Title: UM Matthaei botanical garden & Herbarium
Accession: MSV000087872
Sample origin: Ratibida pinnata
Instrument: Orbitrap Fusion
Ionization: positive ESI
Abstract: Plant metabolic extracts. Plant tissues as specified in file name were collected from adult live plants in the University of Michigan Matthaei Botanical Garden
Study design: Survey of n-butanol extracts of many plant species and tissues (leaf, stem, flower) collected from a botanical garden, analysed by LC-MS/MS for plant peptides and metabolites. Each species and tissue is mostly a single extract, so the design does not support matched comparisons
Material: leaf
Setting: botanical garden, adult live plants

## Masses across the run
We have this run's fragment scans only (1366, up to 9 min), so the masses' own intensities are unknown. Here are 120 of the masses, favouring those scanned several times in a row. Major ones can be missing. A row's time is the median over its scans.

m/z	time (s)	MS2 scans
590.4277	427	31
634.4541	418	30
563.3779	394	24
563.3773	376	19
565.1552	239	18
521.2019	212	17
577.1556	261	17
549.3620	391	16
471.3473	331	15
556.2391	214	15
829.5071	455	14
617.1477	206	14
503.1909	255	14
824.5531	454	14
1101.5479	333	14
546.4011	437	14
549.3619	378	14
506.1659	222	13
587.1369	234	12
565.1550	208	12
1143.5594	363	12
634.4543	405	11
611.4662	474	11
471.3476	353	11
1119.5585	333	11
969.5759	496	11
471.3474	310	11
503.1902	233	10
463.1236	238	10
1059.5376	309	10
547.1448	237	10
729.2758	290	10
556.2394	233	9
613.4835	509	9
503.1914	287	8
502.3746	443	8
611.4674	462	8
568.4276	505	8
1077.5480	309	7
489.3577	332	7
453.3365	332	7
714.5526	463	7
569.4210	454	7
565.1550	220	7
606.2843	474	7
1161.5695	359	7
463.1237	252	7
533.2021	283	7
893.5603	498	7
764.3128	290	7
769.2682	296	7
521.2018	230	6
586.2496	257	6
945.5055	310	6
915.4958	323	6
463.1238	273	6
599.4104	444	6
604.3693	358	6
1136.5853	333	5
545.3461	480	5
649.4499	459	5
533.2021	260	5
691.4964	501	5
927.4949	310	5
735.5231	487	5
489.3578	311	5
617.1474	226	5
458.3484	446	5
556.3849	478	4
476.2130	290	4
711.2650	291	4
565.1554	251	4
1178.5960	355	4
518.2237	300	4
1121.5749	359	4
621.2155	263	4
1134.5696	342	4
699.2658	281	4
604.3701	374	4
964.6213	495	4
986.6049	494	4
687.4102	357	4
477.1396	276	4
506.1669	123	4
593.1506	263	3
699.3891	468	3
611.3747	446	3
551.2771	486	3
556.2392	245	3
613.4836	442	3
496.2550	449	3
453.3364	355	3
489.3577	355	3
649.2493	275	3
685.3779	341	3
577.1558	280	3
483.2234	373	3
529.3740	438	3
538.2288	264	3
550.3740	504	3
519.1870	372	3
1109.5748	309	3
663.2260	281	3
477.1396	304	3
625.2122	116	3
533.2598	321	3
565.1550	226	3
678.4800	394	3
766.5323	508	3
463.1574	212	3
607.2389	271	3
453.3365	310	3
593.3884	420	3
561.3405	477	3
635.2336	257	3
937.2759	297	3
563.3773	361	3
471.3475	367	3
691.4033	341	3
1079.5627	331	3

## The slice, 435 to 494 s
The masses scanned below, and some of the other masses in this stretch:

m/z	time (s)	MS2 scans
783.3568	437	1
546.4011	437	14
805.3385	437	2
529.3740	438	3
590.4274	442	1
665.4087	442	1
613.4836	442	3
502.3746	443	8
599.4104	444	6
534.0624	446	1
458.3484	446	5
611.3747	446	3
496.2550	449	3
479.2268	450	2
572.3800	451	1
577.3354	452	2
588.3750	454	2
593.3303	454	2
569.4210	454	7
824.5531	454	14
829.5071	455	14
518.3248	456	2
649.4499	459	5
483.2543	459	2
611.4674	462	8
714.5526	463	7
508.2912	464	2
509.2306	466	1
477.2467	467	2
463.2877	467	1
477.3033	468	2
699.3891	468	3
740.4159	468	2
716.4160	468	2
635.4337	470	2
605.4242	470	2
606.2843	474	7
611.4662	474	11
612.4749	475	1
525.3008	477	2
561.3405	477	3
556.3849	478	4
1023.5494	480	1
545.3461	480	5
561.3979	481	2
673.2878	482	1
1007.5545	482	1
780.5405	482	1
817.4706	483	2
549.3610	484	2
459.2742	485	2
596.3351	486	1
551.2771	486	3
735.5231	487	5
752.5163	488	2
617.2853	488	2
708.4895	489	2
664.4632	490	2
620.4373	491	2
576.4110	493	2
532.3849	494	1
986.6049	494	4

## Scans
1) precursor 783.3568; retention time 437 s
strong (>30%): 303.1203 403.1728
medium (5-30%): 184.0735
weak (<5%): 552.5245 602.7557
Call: Best ion formula, uncertain: C40H56NaO14+. Estimated probability 0.83.
Peak assignments:
403.1728 C20H28NaO7+
303.1203 C15H20NaO5+

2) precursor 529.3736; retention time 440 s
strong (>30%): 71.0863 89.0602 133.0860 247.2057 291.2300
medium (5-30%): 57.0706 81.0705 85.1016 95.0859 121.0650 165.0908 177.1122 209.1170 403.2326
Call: Tentatively CCCCCCCCCc1ccc(OCCOCCOCCOCCOCCOCCOCCO)cc1 or a related isomer (C29H52O8, [M+H]+). Estimated probability 0.52. Likely class: Phenol ethers.
Peak assignments:
403.2326 C20H35O8+
247.2057 C17H27O+
209.1170 C12H17O3+
165.0908 C10H13O2+
121.0650 C8H9O+
95.0859 C7H11+
85.1016 C6H13+
81.0705 C6H9+
71.0863 C5H11+
57.0706 C4H9+
Possible structures for C29H52O8 [M+H]+ (probability):
CCCCCCCCCc1ccc(OCCOCCOCCOCCOCCOCCOCCO)cc1, p=43%
CCCCCCC(C)(C)c1ccc(OCCOCCOCCOCCOCCOCCOCCO)cc1, p=5%
CCCCCCCCCc1ccccc1OCCOCCOCCOCCOCCOCCOCCO, p=3%
none of these, p=49%

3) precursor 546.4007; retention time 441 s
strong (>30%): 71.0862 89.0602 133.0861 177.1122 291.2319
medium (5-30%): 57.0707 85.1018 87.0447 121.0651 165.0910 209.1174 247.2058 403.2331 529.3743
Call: Appears at about the same time as scan 2, and the two masses fit one molecule, C29H52O8, as [M+H]+ there and [M+NH4]+ here. Tentatively CCCCCCCCCc1ccc(OCCOCCOCCOCCOCCOCCOCCO)cc1 or a related isomer (C29H52O8, [M+NH4]+). Estimated probability 0.52. Likely class: Benzene and substituted derivatives.
Peak assignments:
529.3743 C29H53O8+
403.2331 C20H35O8+
291.2319 C19H31O2+
247.2058 C17H27O+
209.1174 C12H17O3+
165.0910 C10H13O2+
121.0651 C8H9O+
87.0447 C4H7O2+
85.1018 C6H13+
71.0862 C5H11+
57.0707 C4H9+
Possible structures for C29H52O8 [M+NH4]+ (probability):
CCCCCCCCCc1ccc(OCCOCCOCCOCCOCCOCCOCCO)cc1, p=22%
CCCCCCC(C)(C)c1ccc(OCCOCCOCCOCCOCCOCCOCCO)cc1, p=18%
none of these, p=60%

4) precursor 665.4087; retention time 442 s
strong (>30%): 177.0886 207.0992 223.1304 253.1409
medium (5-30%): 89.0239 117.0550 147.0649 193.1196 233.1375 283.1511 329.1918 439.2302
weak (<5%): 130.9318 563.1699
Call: By mass alone: 117.0550 C5H9O3+, 89.0239 C3H5O3+.

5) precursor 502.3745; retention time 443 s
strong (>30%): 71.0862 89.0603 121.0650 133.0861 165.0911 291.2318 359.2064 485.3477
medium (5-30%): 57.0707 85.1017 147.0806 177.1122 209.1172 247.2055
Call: C27H52NO7+; most likely C27H48O7 as [M+NH4]+. No structure assigned. Estimated probability 0.99. Likely class: Benzene and substituted derivatives.
Peak assignments:
485.3477 C27H49O7+
359.2064 C18H31O7+
247.2055 C17H27O+
209.1172 C12H17O3+
165.0911 C10H13O2+
147.0806 C10H11O+
121.0650 C8H9O+
85.1017 C6H13+
71.0862 C5H11+
57.0707 C4H9+
Possible structures for C27H48O7 [M+NH4]+ (probability):
CCCCCCC(C)(C)c1ccc(OCCOCCOCCOCCOCCOCCO)cc1, p=21%
CCCCCCCCCc1ccc(OCCOCCOCCOCCOCCOCCO)cc1, p=14%
none of these, p=65%

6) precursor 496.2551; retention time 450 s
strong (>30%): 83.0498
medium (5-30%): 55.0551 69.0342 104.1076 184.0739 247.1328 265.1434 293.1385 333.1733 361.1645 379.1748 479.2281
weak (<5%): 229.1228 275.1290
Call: C25H38NO9+; most likely C25H34O9 as [M+NH4]+. No structure assigned. Estimated probability 0.98. Likely class: Prenol lipids.
Peak assignments:
479.2281 C25H35O9+
379.1748 C20H27O7+
361.1645 C20H25O6+
293.1385 C16H21O5+
275.1290 C16H19O4+
265.1434 C15H21O4+
247.1328 C15H19O3+
83.0498 C5H7O+
69.0342 C4H5O+
55.0551 C4H7+

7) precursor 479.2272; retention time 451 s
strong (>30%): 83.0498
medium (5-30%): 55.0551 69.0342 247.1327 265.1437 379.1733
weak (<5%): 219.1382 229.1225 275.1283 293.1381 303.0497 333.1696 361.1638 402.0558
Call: Appears at about the same time as scan 6, and together they fit one molecule, C25H34O9, as [M+NH4]+ there and [M+H]+ here. The ion is then C25H35O9+.
Peak assignments:
265.1437 C15H21O4+
247.1327 C15H19O3+
83.0498 C5H7O+
69.0342 C4H5O+
55.0551 C4H7+

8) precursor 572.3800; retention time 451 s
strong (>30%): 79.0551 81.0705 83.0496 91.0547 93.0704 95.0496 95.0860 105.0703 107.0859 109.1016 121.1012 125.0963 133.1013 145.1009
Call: C30H54NO9+; most likely C30H50O9 as [M+NH4]+. No structure assigned. Estimated probability 0.96.
Peak assignments:
145.1009 C11H13+
133.1013 C10H13+
125.0963 C8H13O+
121.1012 C9H13+
109.1016 C8H13+
107.0859 C8H11+
105.0703 C8H9+
95.0860 C7H11+
95.0496 C6H7O+
93.0704 C7H9+
91.0547 C7H7+
83.0496 C5H7O+
81.0705 C6H9+
79.0551 C6H7+
Possible structures for C30H50O9 [M+NH4]+ (probability):
CCC(O)C(C)C1OC1CC(C)(O)C=CC=C(C)C1OC(=O)CC(O)CCC(C)(O)C(OC(C)=O)CCC1C, p=9%
CCC(O)C(C)(O)C1OC1CC(C)C=CC=C(C)C1OC(=O)CC(O)CCC(C)(O)C(OC(C)=O)CCC1C, p=4%
CCC(O)C(C)C(O)C(O)CC(C)C=CC=C(C)C1OC(=O)CC(O)CCC(C)(O)C(OC(C)=O)C=CC1C, p=3%
none of these, p=84%

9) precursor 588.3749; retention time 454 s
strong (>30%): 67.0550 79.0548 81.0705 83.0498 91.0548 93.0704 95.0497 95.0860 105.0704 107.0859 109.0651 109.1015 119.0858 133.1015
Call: C30H54NO10+; most likely C30H50O10 as [M+NH4]+. No structure assigned. Estimated probability 0.94.
Peak assignments:
133.1015 C10H13+
119.0858 C9H11+
109.1015 C8H13+
109.0651 C7H9O+
107.0859 C8H11+
105.0704 C8H9+
95.0860 C7H11+
95.0497 C6H7O+
93.0704 C7H9+
91.0548 C7H7+
83.0498 C5H7O+
81.0705 C6H9+
79.0548 C6H7+
67.0550 C5H7+

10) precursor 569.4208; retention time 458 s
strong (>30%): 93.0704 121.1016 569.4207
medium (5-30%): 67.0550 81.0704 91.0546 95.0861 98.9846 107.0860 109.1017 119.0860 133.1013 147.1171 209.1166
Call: Ion formula C36H57O5+; adduct and structure open. Estimated probability 0.94.
Peak assignments:
569.4207 C36H57O5+ (precursor)
209.1166 C12H17O3+
147.1171 C11H15+
133.1013 C10H13+
121.1016 C9H13+
119.0860 C9H11+
109.1017 C8H13+
107.0860 C8H11+
95.0861 C7H11+
93.0704 C7H9+
91.0546 C7H7+
81.0704 C6H9+
67.0550 C5H7+

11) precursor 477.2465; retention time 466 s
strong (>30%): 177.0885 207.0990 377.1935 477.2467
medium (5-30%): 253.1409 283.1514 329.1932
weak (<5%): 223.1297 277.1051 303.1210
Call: Formula candidates: C24H38NaO8+ 0.50. The first would be C24H38O8 as [M+Na]+. Under C24H38NaO8+: assigned ions: 377.1935 C19H30NaO6+, 329.1932 C15H30NaO6+, 283.1514 C13H24NaO5+, 277.1051 C13H18NaO5+, 253.1409 C12H22NaO4+, 207.0990 C10H16NaO3+, 177.0885 C9H14NaO2+.

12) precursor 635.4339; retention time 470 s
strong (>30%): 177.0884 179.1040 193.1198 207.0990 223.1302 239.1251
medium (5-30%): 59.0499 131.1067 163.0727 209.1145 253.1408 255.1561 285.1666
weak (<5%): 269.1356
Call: Formula candidates: C31H64NaO11+ 0.09. By mass alone: 131.1067 C7H15O2+.

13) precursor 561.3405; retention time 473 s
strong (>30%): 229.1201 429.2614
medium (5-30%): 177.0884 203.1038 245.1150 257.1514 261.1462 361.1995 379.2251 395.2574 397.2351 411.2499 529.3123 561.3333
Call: Best ion formula, uncertain: C30H50NaO8+. Another ion of the same compound would help confirm this. Estimated probability 0.73.
Peak assignments:
529.3123 C29H46NaO7+
429.2614 C24H38NaO5+
411.2499 C24H36NaO4+
397.2351 C23H34NaO4+
395.2574 C24H36NaO3+
361.1995 C19H30NaO5+
261.1462 C14H22NaO3+
257.1514 C15H22NaO2+
245.1150 C13H18NaO3+
229.1201 C13H18NaO2+
203.1038 C11H16NaO2+
177.0884 C9H14NaO2+

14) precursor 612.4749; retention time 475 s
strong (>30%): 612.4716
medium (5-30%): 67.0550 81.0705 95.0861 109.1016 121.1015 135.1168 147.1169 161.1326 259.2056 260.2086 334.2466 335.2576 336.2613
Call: By mass alone: 161.1326 C12H17+, 147.1169 C11H15+, 135.1168 C10H15+, 121.1015 C9H13+, 109.1016 C8H13+, 95.0861 C7H11+, 81.0705 C6H9+.

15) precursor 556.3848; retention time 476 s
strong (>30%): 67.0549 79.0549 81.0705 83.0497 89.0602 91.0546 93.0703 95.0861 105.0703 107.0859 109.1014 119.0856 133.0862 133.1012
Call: C30H54NO8+; most likely C30H50O8 as [M+NH4]+. No structure assigned. Estimated probability 0.76.
Peak assignments:
133.1012 C10H13+
119.0856 C9H11+
109.1014 C8H13+
107.0859 C8H11+
105.0703 C8H9+
95.0861 C7H11+
93.0703 C7H9+
91.0546 C7H7+
83.0497 C5H7O+
81.0705 C6H9+
79.0549 C6H7+
67.0549 C5H7+
Possible structures for C30H50O8 [M+NH4]+ (probability):
CCC(O)C(C)C1OC1CC(C)C=CC=C(C)C1OC(=O)CC(O)CCC(C)(O)C(OC(C)=O)CCC1C, p=10%
5-O-mycarosyltylactone, CCC1CC(C)C(=O)C=CC(C)=CC(C)C(CC)OC(=O)CC(O)C(C)C1OC1CC(C)(O)C(O)C(C)O1, p=4%
none of these, p=86%

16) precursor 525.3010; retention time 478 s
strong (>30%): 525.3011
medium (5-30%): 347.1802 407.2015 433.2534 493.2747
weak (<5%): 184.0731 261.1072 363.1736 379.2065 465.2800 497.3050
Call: Formula candidates: C35H41O4+ 0.53. Under C35H41O4+: assigned product ions: 493.2747 C34H37O3+, 465.2800 C33H37O2+, 433.2534 C32H33O+, 407.2015 C29H27O2+, 379.2065 C28H27O+, 363.1736 C27H23O+, 347.1802 C27H23+. Precursor loses CH4O to 493.2747, C2H4O2 to 465.2800.

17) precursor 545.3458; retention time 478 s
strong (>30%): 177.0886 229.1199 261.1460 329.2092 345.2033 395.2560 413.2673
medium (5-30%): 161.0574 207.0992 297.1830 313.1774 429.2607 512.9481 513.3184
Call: Best ion formula, uncertain: C30H50NaO7+. A better scan would help confirm this. Estimated probability 0.72.
Peak assignments:
513.3184 C29H46NaO6+
429.2607 C24H38NaO5+
413.2673 C24H38NaO4+
395.2560 C24H36NaO3+
345.2033 C19H30NaO4+
329.2092 C19H30NaO3+
313.1774 C18H26NaO3+
297.1830 C18H26NaO2+
261.1460 C14H22NaO3+
229.1199 C13H18NaO2+
207.0992 C10H16NaO3+
177.0886 C9H14NaO2+
161.0574 C8H10NaO2+

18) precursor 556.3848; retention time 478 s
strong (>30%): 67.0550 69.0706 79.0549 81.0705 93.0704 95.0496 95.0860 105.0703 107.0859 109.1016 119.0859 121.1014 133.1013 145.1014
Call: C30H54NO8+; most likely C30H50O8 as [M+NH4]+. No structure assigned. Estimated probability 0.78.
Peak assignments:
145.1014 C11H13+
133.1013 C10H13+
121.1014 C9H13+
119.0859 C9H11+
109.1016 C8H13+
107.0859 C8H11+
105.0703 C8H9+
95.0860 C7H11+
95.0496 C6H7O+
93.0704 C7H9+
81.0705 C6H9+
79.0549 C6H7+
69.0706 C5H9+
67.0550 C5H7+
Possible structures for C30H50O8 [M+NH4]+ (probability):
CCC(O)C(C)C1OC1CC(C)C=CC=C(C)C1OC(=O)CC(O)CCC(C)(O)C(OC(C)=O)CCC1C, p=10%
5-O-mycarosyltylactone, CCC1CC(C)C(=O)C=CC(C)=CC(C)C(CC)OC(=O)CC(O)C(C)C1OC1CC(C)(O)C(O)C(C)O1, p=4%
none of these, p=86%

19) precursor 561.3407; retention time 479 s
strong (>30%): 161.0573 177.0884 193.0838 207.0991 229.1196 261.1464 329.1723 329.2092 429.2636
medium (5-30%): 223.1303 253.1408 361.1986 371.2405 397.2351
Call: Comes out with scan 15, and the two masses fit one molecule, C30H50O8, as [M+NH4]+ there and [M+Na]+ here. That would make the ion C30H50NaO8+.
Peak assignments:
397.2351 C23H34NaO4+
371.2405 C18H36NaO6+
361.1986 C19H30NaO5+
329.2092 C19H30NaO3+
329.1723 C18H26NaO4+
261.1464 C14H22NaO3+
253.1408 C12H22NaO4+
229.1196 C13H18NaO2+
223.1303 C11H20NaO3+
207.0991 C10H16NaO3+
193.0838 C9H14NaO3+
177.0884 C9H14NaO2+
161.0573 C8H10NaO2+

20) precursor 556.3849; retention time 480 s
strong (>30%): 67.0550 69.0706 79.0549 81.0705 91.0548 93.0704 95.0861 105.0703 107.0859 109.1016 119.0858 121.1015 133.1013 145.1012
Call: C30H54NO8+; most likely C30H50O8 as [M+NH4]+. No structure assigned. Estimated probability 0.78.
Peak assignments:
145.1012 C11H13+
133.1013 C10H13+
121.1015 C9H13+
119.0858 C9H11+
109.1016 C8H13+
107.0859 C8H11+
105.0703 C8H9+
95.0861 C7H11+
93.0704 C7H9+
91.0548 C7H7+
81.0705 C6H9+
79.0549 C6H7+
69.0706 C5H9+
67.0550 C5H7+
Possible structures for C30H50O8 [M+NH4]+ (probability):
CCC(O)C(C)C1OC1CC(C)C=CC=C(C)C1OC(=O)CC(O)CCC(C)(O)C(OC(C)=O)CCC1C, p=10%
5-O-mycarosyltylactone, CCC1CC(C)C(=O)C=CC(C)=CC(C)C(CC)OC(=O)CC(O)C(C)C1OC1CC(C)(O)C(O)C(C)O1, p=4%
none of these, p=86%

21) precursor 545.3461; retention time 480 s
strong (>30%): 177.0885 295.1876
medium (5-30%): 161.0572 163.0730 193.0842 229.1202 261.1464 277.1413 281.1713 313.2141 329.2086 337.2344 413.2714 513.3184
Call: No annotation.

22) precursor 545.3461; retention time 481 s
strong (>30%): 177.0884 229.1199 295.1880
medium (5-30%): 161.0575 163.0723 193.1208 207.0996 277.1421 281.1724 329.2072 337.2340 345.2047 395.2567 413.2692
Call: No confident match or formula.

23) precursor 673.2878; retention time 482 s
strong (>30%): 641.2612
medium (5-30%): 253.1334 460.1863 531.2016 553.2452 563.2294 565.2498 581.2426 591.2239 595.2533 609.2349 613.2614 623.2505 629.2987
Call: C36H41N4O9+; most likely C36H40N4O9 as [M+H]+. No structure assigned. Estimated probability 0.89. Likely class: Tetrapyrroles and derivatives.
Peak assignments:
641.2612 C35H37N4O8+
629.2987 C35H41N4O7+
623.2505 C35H35N4O7+
609.2349 C34H33N4O7+
591.2239 C34H31N4O6+
581.2426 C35H35NO7+•
531.2016 C31H31O8+
460.1863 C26H26N3O5+
253.1334 C16H17N2O+

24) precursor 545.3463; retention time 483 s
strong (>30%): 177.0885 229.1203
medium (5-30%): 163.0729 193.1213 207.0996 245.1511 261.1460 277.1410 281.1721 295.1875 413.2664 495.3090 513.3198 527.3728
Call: Precursor loses CH4O to 513.3198.

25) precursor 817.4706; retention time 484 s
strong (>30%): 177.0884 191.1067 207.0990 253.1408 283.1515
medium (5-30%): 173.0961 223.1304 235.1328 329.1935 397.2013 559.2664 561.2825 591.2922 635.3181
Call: Ion formula C40H74KO14+; adduct and structure open. Another ion of the same compound would help confirm this. Some main peaks are unassigned, so the spectrum may be mixed.

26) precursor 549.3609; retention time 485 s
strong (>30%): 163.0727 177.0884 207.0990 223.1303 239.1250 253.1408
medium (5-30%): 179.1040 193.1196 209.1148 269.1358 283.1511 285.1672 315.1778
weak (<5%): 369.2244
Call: Formula candidates: C26H54NaO10+ 0.17.

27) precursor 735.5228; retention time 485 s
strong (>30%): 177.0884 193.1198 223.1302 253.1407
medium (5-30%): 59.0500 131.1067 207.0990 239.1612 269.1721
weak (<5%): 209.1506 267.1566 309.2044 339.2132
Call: By mass alone: 131.1067 C7H15O2+.

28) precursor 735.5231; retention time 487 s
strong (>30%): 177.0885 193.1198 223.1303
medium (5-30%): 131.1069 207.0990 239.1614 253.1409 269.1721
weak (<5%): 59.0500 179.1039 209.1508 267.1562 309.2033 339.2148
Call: Formula candidates: C37H76NaO12+ 0.30. By mass alone: 131.1069 C7H15O2+.

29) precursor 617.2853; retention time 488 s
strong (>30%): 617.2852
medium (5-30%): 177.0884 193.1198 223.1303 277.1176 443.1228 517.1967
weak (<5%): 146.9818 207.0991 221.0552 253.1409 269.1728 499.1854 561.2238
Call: Formula candidates: C31H47NaO9P+ 0.11. Precursor loses C4H8 to 561.2238.

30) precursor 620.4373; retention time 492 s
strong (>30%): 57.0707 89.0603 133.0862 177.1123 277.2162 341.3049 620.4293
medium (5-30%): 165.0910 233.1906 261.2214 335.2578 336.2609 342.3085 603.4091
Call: C32H62NO10+; most likely C32H58O10 as [M+NH4]+. No structure assigned. Estimated probability 0.94.
Peak assignments:
603.4091 C32H59O10+
341.3049 C21H41O3+
335.2578 C21H35O3+
277.2162 C18H29O2+
261.2214 C18H29O+
233.1906 C16H25O+
177.1123 C8H17O4+
165.0910 C10H13O2+
133.0862 C6H13O3+
89.0603 C4H9O2+
57.0707 C4H9+
Possible structures for C32H58O10 [M+NH4]+ (probability):
Igepal CA, CC(C)(C)CC(C)(C)c1ccc(OCCOCCOCCOCCOCCOCCOCCOCCOCCO)cc1, p=48%
CCCCCCCCc1ccc(OCCOCCOCCOCCOCCOCCOCCOCCOCCO)cc1, p=10%
none of these, p=42%

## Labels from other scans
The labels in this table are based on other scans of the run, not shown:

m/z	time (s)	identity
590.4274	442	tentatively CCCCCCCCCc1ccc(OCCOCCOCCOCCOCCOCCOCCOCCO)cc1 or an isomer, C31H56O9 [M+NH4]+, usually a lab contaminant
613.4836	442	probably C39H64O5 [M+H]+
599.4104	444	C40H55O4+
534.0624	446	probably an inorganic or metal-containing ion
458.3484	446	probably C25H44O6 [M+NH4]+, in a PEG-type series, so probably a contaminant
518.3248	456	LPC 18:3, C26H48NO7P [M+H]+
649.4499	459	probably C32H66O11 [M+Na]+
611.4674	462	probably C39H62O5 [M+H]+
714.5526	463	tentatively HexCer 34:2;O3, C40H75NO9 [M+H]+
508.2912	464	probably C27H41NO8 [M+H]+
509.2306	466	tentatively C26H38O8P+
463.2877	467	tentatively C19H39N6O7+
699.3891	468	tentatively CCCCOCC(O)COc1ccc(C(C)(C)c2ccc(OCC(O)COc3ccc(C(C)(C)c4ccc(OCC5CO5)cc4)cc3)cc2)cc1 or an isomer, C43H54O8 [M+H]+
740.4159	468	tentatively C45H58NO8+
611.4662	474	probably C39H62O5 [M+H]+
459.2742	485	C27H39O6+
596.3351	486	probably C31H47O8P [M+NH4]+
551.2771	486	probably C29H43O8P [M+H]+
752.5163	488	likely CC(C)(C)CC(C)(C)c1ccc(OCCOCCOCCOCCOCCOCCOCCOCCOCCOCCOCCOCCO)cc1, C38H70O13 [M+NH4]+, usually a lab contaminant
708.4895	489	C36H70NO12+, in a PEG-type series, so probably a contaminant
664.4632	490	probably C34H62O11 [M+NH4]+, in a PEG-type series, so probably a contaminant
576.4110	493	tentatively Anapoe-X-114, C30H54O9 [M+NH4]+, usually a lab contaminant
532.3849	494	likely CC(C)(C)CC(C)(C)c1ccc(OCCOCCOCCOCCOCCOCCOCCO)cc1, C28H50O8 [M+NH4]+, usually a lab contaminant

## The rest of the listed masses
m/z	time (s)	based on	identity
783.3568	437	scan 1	tentatively C40H56NaO14+
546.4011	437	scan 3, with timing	probably [M+NH4]+ of the molecule that gives 529.3740 (tentatively CCCCCCCCCc1ccc(OCCOCCOCCOCCOCCOCCOCCO)cc1 or an isomer), usually a lab contaminant
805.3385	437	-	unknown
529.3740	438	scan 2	tentatively CCCCCCCCCc1ccc(OCCOCCOCCOCCOCCOCCOCCO)cc1 or an isomer, C29H52O8 [M+H]+, usually a lab contaminant
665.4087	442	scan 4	unknown
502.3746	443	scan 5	probably C27H48O7 [M+NH4]+, in a PEG-type series, so probably a contaminant
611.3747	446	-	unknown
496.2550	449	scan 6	probably C25H34O9 [M+NH4]+
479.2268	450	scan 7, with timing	probably [M+H]+ of the molecule that gives 496.2550 (C25H34O9)
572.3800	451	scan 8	probably C30H50O9 [M+NH4]+
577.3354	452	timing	probably [M+Na]+ of the molecule that gives 572.3800 (C30H50O9)
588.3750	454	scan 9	probably C30H50O10 [M+NH4]+
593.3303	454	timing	probably [M+Na]+ of the molecule that gives 588.3750 (C30H50O10)
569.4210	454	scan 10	C36H57O5+
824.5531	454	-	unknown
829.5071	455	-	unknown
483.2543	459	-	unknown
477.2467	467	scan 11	unknown
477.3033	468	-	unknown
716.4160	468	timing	probably [M+NH4]+ of the molecule that gives 699.3891 (C43H54O8)
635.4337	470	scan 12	unknown
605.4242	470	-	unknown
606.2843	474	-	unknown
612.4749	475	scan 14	unknown
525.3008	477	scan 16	unknown
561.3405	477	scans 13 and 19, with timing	probably [M+Na]+ of the molecule that gives 556.3849 (C30H50O8)
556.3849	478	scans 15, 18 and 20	probably C30H50O8 [M+NH4]+
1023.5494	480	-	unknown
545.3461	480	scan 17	tentatively C30H50NaO7+
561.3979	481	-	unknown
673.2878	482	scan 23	probably C36H40N4O9 [M+H]+
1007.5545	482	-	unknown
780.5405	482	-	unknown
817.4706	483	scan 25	probably C40H74KO14+ (the spectrum may be mixed)
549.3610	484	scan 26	unknown
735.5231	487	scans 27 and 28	unknown
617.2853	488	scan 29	unknown
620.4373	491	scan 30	probably C32H58O10 [M+NH4]+, in a PEG-type series, so probably a contaminant
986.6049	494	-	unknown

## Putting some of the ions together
- At 438 s, 2 masses probably come from one molecule, tentatively CCCCCCCCCc1ccc(OCCOCCOCCOCCOCCOCCOCCO)cc1 or an isomer (C29H52O8), usually a lab contaminant: 529.3740 [M+H]+ and 546.4011 [M+NH4]+.
- At 449 s, 2 masses probably come from one molecule, C25H34O9: 496.2550 [M+NH4]+ and 479.2268 [M+H]+.
- At 451 s, 2 masses probably come from one molecule, C30H50O9: 572.3800 [M+NH4]+ and 577.3354 [M+Na]+.
- At 454 s, 2 masses probably come from one molecule, C30H50O10: 588.3750 [M+NH4]+ and 593.3303 [M+Na]+.
- At 468 s, 2 masses probably come from one molecule, tentatively CCCCOCC(O)COc1ccc(C(C)(C)c2ccc(OCC(O)COc3ccc(C(C)(C)c4ccc(OCC5CO5)cc4)cc3)cc2)cc1 or an isomer (C43H54O8): 699.3891 [M+H]+ and 716.4160 [M+NH4]+.
- At 478 s, 2 masses probably come from one molecule, C30H50O8: 556.3849 [M+NH4]+ and 561.3405 [M+Na]+.